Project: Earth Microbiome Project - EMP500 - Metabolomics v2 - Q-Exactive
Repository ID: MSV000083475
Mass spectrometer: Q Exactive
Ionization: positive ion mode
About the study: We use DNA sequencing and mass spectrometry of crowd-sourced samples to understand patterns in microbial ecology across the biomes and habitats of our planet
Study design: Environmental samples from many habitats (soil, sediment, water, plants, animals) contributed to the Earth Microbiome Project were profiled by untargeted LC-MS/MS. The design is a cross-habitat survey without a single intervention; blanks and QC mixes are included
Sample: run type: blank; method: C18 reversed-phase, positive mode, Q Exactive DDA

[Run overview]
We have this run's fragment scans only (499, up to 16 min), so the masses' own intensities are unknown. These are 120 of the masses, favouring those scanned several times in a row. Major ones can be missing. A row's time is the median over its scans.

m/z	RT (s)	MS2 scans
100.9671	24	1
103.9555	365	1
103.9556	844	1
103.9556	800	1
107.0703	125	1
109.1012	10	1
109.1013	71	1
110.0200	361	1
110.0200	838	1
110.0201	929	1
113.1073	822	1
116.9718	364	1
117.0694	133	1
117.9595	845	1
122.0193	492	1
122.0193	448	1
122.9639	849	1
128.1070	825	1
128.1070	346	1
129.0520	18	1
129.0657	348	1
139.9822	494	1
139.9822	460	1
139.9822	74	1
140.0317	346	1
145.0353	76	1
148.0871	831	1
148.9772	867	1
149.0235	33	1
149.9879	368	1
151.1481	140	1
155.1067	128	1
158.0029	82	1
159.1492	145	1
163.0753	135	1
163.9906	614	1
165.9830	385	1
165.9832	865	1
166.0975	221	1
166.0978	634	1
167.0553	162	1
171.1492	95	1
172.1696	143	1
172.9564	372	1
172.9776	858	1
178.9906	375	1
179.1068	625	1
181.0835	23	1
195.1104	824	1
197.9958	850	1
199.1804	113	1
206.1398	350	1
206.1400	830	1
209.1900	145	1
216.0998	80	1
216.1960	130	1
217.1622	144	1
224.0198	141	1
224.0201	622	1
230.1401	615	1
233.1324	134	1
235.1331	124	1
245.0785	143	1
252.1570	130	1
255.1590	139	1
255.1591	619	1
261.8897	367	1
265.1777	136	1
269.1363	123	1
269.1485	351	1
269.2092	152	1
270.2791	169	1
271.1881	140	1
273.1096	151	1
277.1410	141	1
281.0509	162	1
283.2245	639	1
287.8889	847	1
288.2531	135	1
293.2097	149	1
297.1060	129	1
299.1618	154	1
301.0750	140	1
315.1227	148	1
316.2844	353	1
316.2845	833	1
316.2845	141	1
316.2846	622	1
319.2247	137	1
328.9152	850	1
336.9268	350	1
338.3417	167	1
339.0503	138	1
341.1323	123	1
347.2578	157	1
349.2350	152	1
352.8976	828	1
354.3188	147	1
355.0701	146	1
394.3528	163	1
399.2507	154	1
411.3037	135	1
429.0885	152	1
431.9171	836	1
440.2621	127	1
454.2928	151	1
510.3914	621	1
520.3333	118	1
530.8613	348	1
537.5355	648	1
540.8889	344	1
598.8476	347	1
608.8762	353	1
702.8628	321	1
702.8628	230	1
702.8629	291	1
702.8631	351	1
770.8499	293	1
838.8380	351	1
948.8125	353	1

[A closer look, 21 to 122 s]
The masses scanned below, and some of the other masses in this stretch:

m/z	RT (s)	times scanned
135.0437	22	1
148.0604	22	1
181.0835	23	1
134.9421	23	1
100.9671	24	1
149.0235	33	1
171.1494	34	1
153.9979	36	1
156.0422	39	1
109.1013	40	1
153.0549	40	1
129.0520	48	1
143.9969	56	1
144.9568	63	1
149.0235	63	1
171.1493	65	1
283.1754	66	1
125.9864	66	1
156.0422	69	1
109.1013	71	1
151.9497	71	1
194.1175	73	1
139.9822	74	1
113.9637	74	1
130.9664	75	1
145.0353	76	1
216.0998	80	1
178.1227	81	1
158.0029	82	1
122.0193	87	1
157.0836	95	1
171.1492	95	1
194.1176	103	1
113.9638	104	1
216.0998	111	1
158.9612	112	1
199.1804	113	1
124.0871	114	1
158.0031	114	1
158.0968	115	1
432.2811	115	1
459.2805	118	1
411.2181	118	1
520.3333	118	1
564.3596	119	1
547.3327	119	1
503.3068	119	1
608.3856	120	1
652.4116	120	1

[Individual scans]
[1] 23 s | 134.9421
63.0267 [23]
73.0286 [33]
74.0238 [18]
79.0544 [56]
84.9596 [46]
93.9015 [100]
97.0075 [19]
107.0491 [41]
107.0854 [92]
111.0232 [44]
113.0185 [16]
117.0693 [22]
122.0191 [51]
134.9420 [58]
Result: No formula scored well. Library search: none.

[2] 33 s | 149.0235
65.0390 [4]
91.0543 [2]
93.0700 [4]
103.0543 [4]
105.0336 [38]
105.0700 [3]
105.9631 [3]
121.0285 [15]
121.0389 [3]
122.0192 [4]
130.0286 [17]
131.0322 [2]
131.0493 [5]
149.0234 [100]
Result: Ion formula C8H5O3+; adduct and structure open.
Peaks:
- 149.0234: C8H5O3+ precursor
- 121.0285: C7H5O2+ loss of CO
- 105.0336: C7H5O+ loss of CO2
- 65.0390: C5H5+ loss of C3O3

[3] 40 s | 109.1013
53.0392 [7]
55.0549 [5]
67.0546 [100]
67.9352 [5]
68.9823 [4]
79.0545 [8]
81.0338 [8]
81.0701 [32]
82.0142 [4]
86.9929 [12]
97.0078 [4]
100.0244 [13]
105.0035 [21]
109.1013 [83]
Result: Ion formula C8H13+; adduct and structure open.
Peaks:
- 109.1013: C8H13+ precursor
- 81.0701: C6H9+ loss of C2H4
- 79.0545: C6H7+ loss of C2H6
- 67.0546: C5H7+ loss of C3H6
- 55.0549: C4H7+ loss of C4H6
- 53.0392: C4H5+ loss of C4H8

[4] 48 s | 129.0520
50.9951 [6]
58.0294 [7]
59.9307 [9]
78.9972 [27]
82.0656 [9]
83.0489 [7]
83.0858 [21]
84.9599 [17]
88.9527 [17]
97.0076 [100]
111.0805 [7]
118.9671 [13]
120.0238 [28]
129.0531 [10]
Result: No formula scored well. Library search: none.

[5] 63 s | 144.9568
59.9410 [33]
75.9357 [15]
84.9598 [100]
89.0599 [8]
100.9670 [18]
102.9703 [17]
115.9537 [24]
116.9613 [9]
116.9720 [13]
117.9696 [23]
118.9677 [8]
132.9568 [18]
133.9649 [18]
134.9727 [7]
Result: Reads as inorganic or metal-containing ion.

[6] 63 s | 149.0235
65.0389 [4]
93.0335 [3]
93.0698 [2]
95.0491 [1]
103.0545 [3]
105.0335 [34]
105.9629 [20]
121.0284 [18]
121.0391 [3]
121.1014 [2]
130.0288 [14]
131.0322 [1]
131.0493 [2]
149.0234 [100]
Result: Ion formula C8H5O3+; adduct and structure open.
Peaks:
- 149.0234: C8H5O3+ precursor
- 121.0284: C7H5O2+ loss of CO
- 105.0335: C7H5O+ loss of CO2
- 93.0335: C6H5O+ loss of C2O2
- 65.0389: C5H5+ loss of C3O3

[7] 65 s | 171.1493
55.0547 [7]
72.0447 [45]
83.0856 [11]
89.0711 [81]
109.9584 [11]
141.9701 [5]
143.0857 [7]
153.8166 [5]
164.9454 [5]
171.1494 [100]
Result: C9H19N2O+; most likely C9H18N2O as [M+H]+. No structure assigned.
Peaks:
- 171.1494: C9H19N2O+ precursor
- 89.0711: C3H9N2O+ loss of C6H10
- 83.0856: C6H11+ loss of C3H8N2O
- 72.0447: C3H6NO+ loss of C6H13N
- 55.0547: C4H7+
Ranked candidates for C9H18N2O [M+H]+:
- 3-Cyclohexyl-1,1-dimethylurea, CN(C)C(=O)NC1CCCCC1 (0.14)
- none of these (0.86)

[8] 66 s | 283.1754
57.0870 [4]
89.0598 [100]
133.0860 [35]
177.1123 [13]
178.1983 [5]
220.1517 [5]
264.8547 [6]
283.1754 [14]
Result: [M+H]+ of C12H26O7, probably Hexaethylene glycol, OCCOCCOCCOCCOCCOCCO. Class: Organooxygen compounds.
Peaks:
- 283.1754: C12H27O7+ precursor
- 177.1123: C8H17O4+
- 133.0860: C6H13O3+
- 89.0598: C4H9O2+
Ranked candidates for C12H26O7 [M+H]+:
- Hexaethylene glycol, OCCOCCOCCOCCOCCOCCO (0.82)
- none of these (0.18)

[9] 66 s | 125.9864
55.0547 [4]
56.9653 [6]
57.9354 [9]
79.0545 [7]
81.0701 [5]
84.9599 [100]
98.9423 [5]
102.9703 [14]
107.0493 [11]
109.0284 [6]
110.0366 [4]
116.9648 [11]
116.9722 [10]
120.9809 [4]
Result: No formula scored well. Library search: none.

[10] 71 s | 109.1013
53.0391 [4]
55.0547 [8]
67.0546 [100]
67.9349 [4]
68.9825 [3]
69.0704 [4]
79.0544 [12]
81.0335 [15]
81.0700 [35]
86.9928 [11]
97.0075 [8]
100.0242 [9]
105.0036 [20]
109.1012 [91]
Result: Ion formula C8H13+; adduct and structure open.
Peaks:
- 109.1012: C8H13+ precursor
- 81.0700: C6H9+ loss of C2H4
- 79.0544: C6H7+ loss of C2H6
- 67.0546: C5H7+ loss of C3H6
- 55.0547: C4H7+ loss of C4H6
- 53.0391: C4H5+ loss of C4H8

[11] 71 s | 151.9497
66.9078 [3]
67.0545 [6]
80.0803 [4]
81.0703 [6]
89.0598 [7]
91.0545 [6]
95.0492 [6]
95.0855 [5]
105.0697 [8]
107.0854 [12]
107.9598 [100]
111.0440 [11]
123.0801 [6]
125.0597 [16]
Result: Losses from the precursor: CO2 to 107.9598. No formula scored well. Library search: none.

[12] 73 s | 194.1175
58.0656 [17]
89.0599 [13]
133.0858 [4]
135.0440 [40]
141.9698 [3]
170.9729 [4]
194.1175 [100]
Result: [M]+ of C11H16NO2; a weak lead is (4-carboxyphenyl)methyl-trimethylazanium, C[N+](C)(C)Cc1ccc(C(=O)O)cc1 or something close to it.
Peaks:
- 194.1175: C11H16NO2+ precursor
- 135.0440: C8H7O2+ loss of C3H9N
- 58.0656: C3H8N+
Ranked candidates for C11H16NO2 [M]+:
- (4-carboxyphenyl)methyl-trimethylazanium, C[N+](C)(C)Cc1ccc(C(=O)O)cc1 (0.33)
- (3-carboxyphenyl)methyl-trimethylazanium, C[N+](C)(C)Cc1cccc(C(=O)O)c1 (0.06)
- none of these (0.61)

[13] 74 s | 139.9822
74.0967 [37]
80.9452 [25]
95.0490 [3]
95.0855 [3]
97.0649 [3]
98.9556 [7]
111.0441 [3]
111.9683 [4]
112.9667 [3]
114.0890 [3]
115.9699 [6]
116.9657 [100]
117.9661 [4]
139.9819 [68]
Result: Reads as inorganic or metal-containing ion. This scan alone may not settle the call.

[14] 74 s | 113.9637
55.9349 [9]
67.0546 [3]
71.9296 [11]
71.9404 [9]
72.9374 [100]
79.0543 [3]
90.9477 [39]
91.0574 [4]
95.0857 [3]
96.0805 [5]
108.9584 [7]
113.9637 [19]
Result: Reads as inorganic or metal-containing ion.

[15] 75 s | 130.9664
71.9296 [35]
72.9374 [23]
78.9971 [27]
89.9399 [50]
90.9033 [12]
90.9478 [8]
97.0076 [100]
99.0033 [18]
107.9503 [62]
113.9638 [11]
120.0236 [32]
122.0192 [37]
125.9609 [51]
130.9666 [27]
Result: Reads as iron adduct ion (FeC2H5NO2+).

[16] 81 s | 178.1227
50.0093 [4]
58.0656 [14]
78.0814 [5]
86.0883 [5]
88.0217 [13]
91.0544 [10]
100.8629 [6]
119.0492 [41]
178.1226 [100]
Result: Ion formula C11H16NO+; adduct and structure open.
Peaks:
- 178.1226: C11H16NO+ precursor
- 119.0492: C8H7O+ loss of C3H9N
- 91.0544: C7H7+ loss of C4H9NO
- 58.0656: C3H8N+
Ranked candidates for C11H16NO [M]+:
- (3-formylphenyl)methyl-trimethylazanium, C[N+](C)(C)Cc1cccc(C=O)c1 (0.17)
- (2-formylphenyl)methyl-trimethylazanium, C[N+](C)(C)Cc1ccccc1C=O (0.17)
- trimethyl(phenacyl)azanium, C[N+](C)(C)CC(=O)c1ccccc1 (0.16)
- (4-formylphenyl)methyl-trimethylazanium, C[N+](C)(C)Cc1ccc(C=O)cc1 (0.04)
- none of these (0.46)

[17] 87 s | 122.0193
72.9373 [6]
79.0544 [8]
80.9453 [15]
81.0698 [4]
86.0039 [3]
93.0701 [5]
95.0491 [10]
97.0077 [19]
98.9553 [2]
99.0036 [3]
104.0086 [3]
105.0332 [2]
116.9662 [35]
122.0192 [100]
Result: No formula scored well. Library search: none.

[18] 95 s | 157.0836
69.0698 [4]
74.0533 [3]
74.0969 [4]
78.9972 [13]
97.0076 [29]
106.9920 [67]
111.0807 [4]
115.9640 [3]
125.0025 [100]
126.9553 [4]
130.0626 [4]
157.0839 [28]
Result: Tentative composition C6H14NaO3+. The call may need more than this one scan. Some main peaks are unassigned, so the spectrum may be mixed.

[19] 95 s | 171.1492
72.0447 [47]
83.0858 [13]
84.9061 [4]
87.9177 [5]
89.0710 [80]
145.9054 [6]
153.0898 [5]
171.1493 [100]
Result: C9H19N2O+; most likely C9H18N2O as [M+H]+. No structure assigned.
Peaks:
- 171.1493: C9H19N2O+ precursor
- 89.0710: C3H9N2O+ loss of C6H10
- 83.0858: C6H11+ loss of C3H8N2O
- 72.0447: C3H6NO+ loss of C6H13N
Ranked candidates for C9H18N2O [M+H]+:
- 3-Cyclohexyl-1,1-dimethylurea, CN(C)C(=O)NC1CCCCC1 (0.14)
- none of these (0.86)

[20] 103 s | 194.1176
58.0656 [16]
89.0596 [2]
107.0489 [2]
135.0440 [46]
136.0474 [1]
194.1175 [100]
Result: [M]+ of C11H16NO2; a weak lead is (4-carboxyphenyl)methyl-trimethylazanium, C[N+](C)(C)Cc1ccc(C(=O)O)cc1 or something close to it.
Peaks:
- 194.1175: C11H16NO2+ precursor
- 135.0440: C8H7O2+ loss of C3H9N
- 58.0656: C3H8N+
Ranked candidates for C11H16NO2 [M]+:
- (4-carboxyphenyl)methyl-trimethylazanium, C[N+](C)(C)Cc1ccc(C(=O)O)cc1 (0.35)
- (3-carboxyphenyl)methyl-trimethylazanium, C[N+](C)(C)Cc1cccc(C(=O)O)c1 (0.06)
- none of these (0.59)

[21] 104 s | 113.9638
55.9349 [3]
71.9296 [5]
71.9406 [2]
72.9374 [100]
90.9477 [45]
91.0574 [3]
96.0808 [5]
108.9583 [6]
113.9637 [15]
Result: Reads as iron adduct ion (FeC2H4NO+).

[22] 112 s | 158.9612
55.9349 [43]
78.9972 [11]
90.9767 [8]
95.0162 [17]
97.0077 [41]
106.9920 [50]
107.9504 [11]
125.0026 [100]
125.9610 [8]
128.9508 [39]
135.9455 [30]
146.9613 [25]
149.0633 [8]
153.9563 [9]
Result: Reads as inorganic or metal-containing ion.

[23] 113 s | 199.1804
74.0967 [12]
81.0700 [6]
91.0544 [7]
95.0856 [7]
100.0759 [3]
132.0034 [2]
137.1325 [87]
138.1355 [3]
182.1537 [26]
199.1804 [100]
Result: Ion formula C11H23N2O+; adduct and structure open.
Peaks:
- 199.1804: C11H23N2O+ precursor
- 182.1537: C11H20NO+ loss of NH3
- 137.1325: C10H17+ loss of CH6N2O
- 95.0856: C7H11+
- 91.0544: C7H7+
- 81.0700: C6H9+
- 74.0967: C4H12N+
Ranked candidates:
- N-[3-(aminomethyl)-3,5,5-trimethylcyclohexyl]formamide, CC1(C)CC(NC=O)CC(C)(CN)C1 as [M+H]+ (0.06)
- N-[2-[(1S)-4-methylcyclohex-3-en-1-yl]propan-2-yl]formamide, CC1=CCC(C(C)(C)NC=O)CC1 as [M+NH4]+ (0.04)
- N-(1,7,7-trimethyl-2-bicyclo[2.2.1]heptanyl)formamide, CC1(C)C2CCC1(C)C(NC=O)C2 as [M+NH4]+ (0.03)
- none of these (0.87)

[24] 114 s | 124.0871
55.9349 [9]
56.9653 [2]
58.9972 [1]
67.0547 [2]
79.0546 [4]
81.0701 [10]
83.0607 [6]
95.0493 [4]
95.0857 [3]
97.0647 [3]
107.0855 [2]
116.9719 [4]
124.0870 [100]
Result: Tentative composition C6H10N3+.

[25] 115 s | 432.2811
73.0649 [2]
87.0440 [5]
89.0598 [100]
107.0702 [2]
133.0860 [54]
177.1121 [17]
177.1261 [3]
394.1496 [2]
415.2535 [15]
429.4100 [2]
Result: [M+NH4]+ of C18H38O10, probably Nonaethylene glycol, OCCOCCOCCOCCOCCOCCOCCOCCOCCO. Class: Organooxygen compounds.
Peaks:
- 415.2535: C18H39O10+ loss of NH3
- 177.1121: C8H17O4+
- 133.0860: C6H13O3+
- 89.0598: C4H9O2+
- 87.0440: C4H7O2+
Ranked candidates for C18H38O10 [M+NH4]+:
- Nonaethylene glycol, OCCOCCOCCOCCOCCOCCOCCOCCOCCO (0.87)
- none of these (0.13)

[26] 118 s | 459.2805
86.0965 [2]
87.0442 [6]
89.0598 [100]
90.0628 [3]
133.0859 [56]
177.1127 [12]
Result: [M+H]+ of C20H42O11: decaethylene glycol, OCCOCCOCCOCCOCCOCCOCCOCCOCCOCCO. Class: Organooxygen compounds.
Peaks:
- 177.1127: C8H17O4+
- 133.0859: C6H13O3+
- 89.0598: C4H9O2+
- 87.0442: C4H7O2+
Ranked candidates for C20H42O11 [M+H]+:
- decaethylene glycol, OCCOCCOCCOCCOCCOCCOCCOCCOCCOCCO (0.91)
- none of these (0.09)

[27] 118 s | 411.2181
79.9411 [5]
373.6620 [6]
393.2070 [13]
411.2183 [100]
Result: Tentative composition C26H27N4O+.
Peaks:
- 411.2183: C26H27N4O+ precursor
- 393.2070: C26H25N4+ loss of H2O

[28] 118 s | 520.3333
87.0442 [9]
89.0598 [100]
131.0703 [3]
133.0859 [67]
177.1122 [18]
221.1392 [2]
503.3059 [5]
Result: Level 2: undecaethylene glycol | C22H46O12 | [M+NH4]+ | OCCOCCOCCOCCOCCOCCOCCOCCOCCOCCOCCO. Class: Organooxygen compounds.
Peaks:
- 503.3059: C22H47O12+ loss of NH3
- 221.1392: C10H21O5+
- 177.1122: C8H17O4+
- 133.0859: C6H13O3+
- 131.0703: C6H11O3+
- 89.0598: C4H9O2+
- 87.0442: C4H7O2+

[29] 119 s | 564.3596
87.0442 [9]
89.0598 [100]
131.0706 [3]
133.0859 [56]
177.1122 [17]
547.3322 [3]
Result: C24H50O13, seen as [M+NH4]+. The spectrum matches dodecaethylene glycol, OCCOCCOCCOCCOCCOCCOCCOCCOCCOCCOCCOCCO (MSI level 2).
Peaks:
- 547.3322: C24H51O13+ loss of NH3
- 177.1122: C8H17O4+
- 133.0859: C6H13O3+
- 131.0706: C6H11O3+
- 89.0598: C4H9O2+
- 87.0442: C4H7O2+

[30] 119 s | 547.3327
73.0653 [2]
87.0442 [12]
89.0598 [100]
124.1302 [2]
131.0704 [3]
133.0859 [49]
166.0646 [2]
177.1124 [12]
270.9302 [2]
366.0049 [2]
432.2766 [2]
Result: Appears at about the same time as scan 29, and the two masses fit one molecule, C24H50O13, as [M+NH4]+ there and [M+H]+ here. Tentatively dodecaethylene glycol, OCCOCCOCCOCCOCCOCCOCCOCCOCCOCCOCCOCCO (C24H50O13, [M+H]+). Class: Organooxygen compounds.
Peaks:
- 177.1124: C8H17O4+
- 133.0859: C6H13O3+
- 89.0598: C4H9O2+
- 87.0442: C4H7O2+
Ranked candidates for C24H50O13 [M+H]+:
- dodecaethylene glycol, OCCOCCOCCOCCOCCOCCOCCOCCOCCOCCOCCOCCO (0.63)
- none of these (0.37)

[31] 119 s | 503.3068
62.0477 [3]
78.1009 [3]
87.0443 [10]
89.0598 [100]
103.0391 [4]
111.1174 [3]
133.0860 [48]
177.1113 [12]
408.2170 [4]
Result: Appears at about the same time as scan 28, and together they fit one molecule, C22H46O12, as [M+NH4]+ there and [M+H]+ here. [M+H]+ of C22H46O12, probably undecaethylene glycol, OCCOCCOCCOCCOCCOCCOCCOCCOCCOCCOCCO. Class: Organooxygen compounds.
Peaks:
- 177.1113: C8H17O4+
- 133.0860: C6H13O3+
- 89.0598: C4H9O2+
- 87.0443: C4H7O2+
Ranked candidates for C22H46O12 [M+H]+:
- undecaethylene glycol, OCCOCCOCCOCCOCCOCCOCCOCCOCCOCCOCCO (0.86)
- none of these (0.14)

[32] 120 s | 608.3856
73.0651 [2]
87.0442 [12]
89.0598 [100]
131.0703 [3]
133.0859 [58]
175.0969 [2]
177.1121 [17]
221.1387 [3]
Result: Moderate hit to HO-PEG13-OH, OCCOCCOCCOCCOCCOCCOCCOCCOCCOCCOCCOCCOCCO; C26H54O14 as [M+NH4]+. The formula is firmer than the structure.
Peaks:
- 221.1387: C10H21O5+
- 177.1121: C8H17O4+
- 133.0859: C6H13O3+
- 89.0598: C4H9O2+
- 87.0442: C4H7O2+
- 73.0651: C4H9O+

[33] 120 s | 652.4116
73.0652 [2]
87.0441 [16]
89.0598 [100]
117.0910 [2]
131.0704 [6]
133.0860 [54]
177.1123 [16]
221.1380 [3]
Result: [M+NH4]+ of C28H58O15. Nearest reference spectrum HO-PEG14-OH, C(COCCOCCOCCOCCOCCOCCOCCO)OCCOCCOCCOCCOCCOCCO; the fit is partial, so an isomer is as likely.
Peaks:
- 221.1380: C10H21O5+
- 177.1123: C8H17O4+
- 133.0860: C6H13O3+
- 131.0704: C6H11O3+
- 117.0910: C6H13O2+
- 89.0598: C4H9O2+
- 87.0441: C4H7O2+
- 73.0652: C4H9O+

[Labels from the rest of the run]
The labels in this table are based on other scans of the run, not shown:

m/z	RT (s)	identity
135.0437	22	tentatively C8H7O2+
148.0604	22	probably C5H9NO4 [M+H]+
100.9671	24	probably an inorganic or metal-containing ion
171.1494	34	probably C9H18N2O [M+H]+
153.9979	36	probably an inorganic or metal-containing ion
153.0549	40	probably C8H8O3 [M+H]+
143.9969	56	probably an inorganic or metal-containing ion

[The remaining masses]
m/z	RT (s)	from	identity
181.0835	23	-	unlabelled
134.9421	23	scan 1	unlabelled
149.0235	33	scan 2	C8H5O3+
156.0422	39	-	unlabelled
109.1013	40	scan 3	C8H13+
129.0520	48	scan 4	unlabelled
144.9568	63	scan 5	probably an inorganic or metal-containing ion
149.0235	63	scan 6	C8H5O3+
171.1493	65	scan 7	probably C9H18N2O [M+H]+
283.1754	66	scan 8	likely Hexaethylene glycol, C12H26O7 [M+H]+, usually a lab contaminant
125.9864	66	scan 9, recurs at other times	unlabelled (perhaps background, or a peak's tail)
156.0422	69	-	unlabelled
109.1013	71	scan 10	C8H13+
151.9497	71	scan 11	unlabelled
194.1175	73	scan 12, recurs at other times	tentatively (4-carboxyphenyl)methyl-trimethylazanium or an isomer, C11H16NO2 [M]+, usually a lab contaminant (perhaps background, or a peak's tail)
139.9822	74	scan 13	probably an inorganic or metal-containing ion
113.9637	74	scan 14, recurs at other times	probably an inorganic or metal-containing ion (perhaps background, or a peak's tail)
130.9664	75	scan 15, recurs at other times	probably an iron adduct ion (perhaps background, or a peak's tail)
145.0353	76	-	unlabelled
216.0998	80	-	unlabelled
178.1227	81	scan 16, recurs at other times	C11H16NO+ (perhaps background, or a peak's tail)
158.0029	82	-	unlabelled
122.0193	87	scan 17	unlabelled
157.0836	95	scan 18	tentatively C6H14NaO3+ (the spectrum may be mixed)
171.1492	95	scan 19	probably C9H18N2O [M+H]+
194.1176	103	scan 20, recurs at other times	tentatively (4-carboxyphenyl)methyl-trimethylazanium or an isomer, C11H16NO2 [M]+, usually a lab contaminant (perhaps background, or a peak's tail)
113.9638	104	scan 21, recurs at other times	probably an iron adduct ion (perhaps background, or a peak's tail)
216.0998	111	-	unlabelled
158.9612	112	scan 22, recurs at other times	probably an inorganic or metal-containing ion (perhaps background, or a peak's tail)
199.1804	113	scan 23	C11H23N2O+
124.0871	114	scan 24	tentatively C6H10N3+
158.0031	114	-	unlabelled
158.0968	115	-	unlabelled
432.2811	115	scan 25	likely Nonaethylene glycol, C18H38O10 [M+NH4]+, usually a lab contaminant
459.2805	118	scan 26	decaethylene glycol, C20H42O11 [M+H]+, usually a lab contaminant
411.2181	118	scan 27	tentatively C26H27N4O+
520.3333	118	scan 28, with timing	probably [M+NH4]+ of the molecule that gives 503.3068 (likely undecaethylene glycol), usually a lab contaminant
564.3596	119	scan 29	putatively dodecaethylene glycol, C24H50O13 [M+NH4]+, usually a lab contaminant
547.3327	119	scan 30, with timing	probably [M+H]+ of the molecule that gives 564.3596 (putatively dodecaethylene glycol), usually a lab contaminant
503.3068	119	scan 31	likely undecaethylene glycol, C22H46O12 [M+H]+, usually a lab contaminant
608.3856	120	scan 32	tentatively HO-PEG13-OH or an isomer, C26H54O14 [M+NH4]+, usually a lab contaminant
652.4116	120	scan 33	tentatively HO-PEG14-OH or an isomer, C28H58O15 [M+NH4]+, usually a lab contaminant

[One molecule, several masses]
- At 119 s, 2 masses probably come from one molecule, putatively dodecaethylene glycol (C24H50O13), usually a lab contaminant: 564.3596 [M+NH4]+ and 547.3327 [M+H]+.
- At 119 s, 2 masses probably come from one molecule, likely undecaethylene glycol (C22H46O12), usually a lab contaminant: 503.3068 [M+H]+ and 520.3333 [M+NH4]+.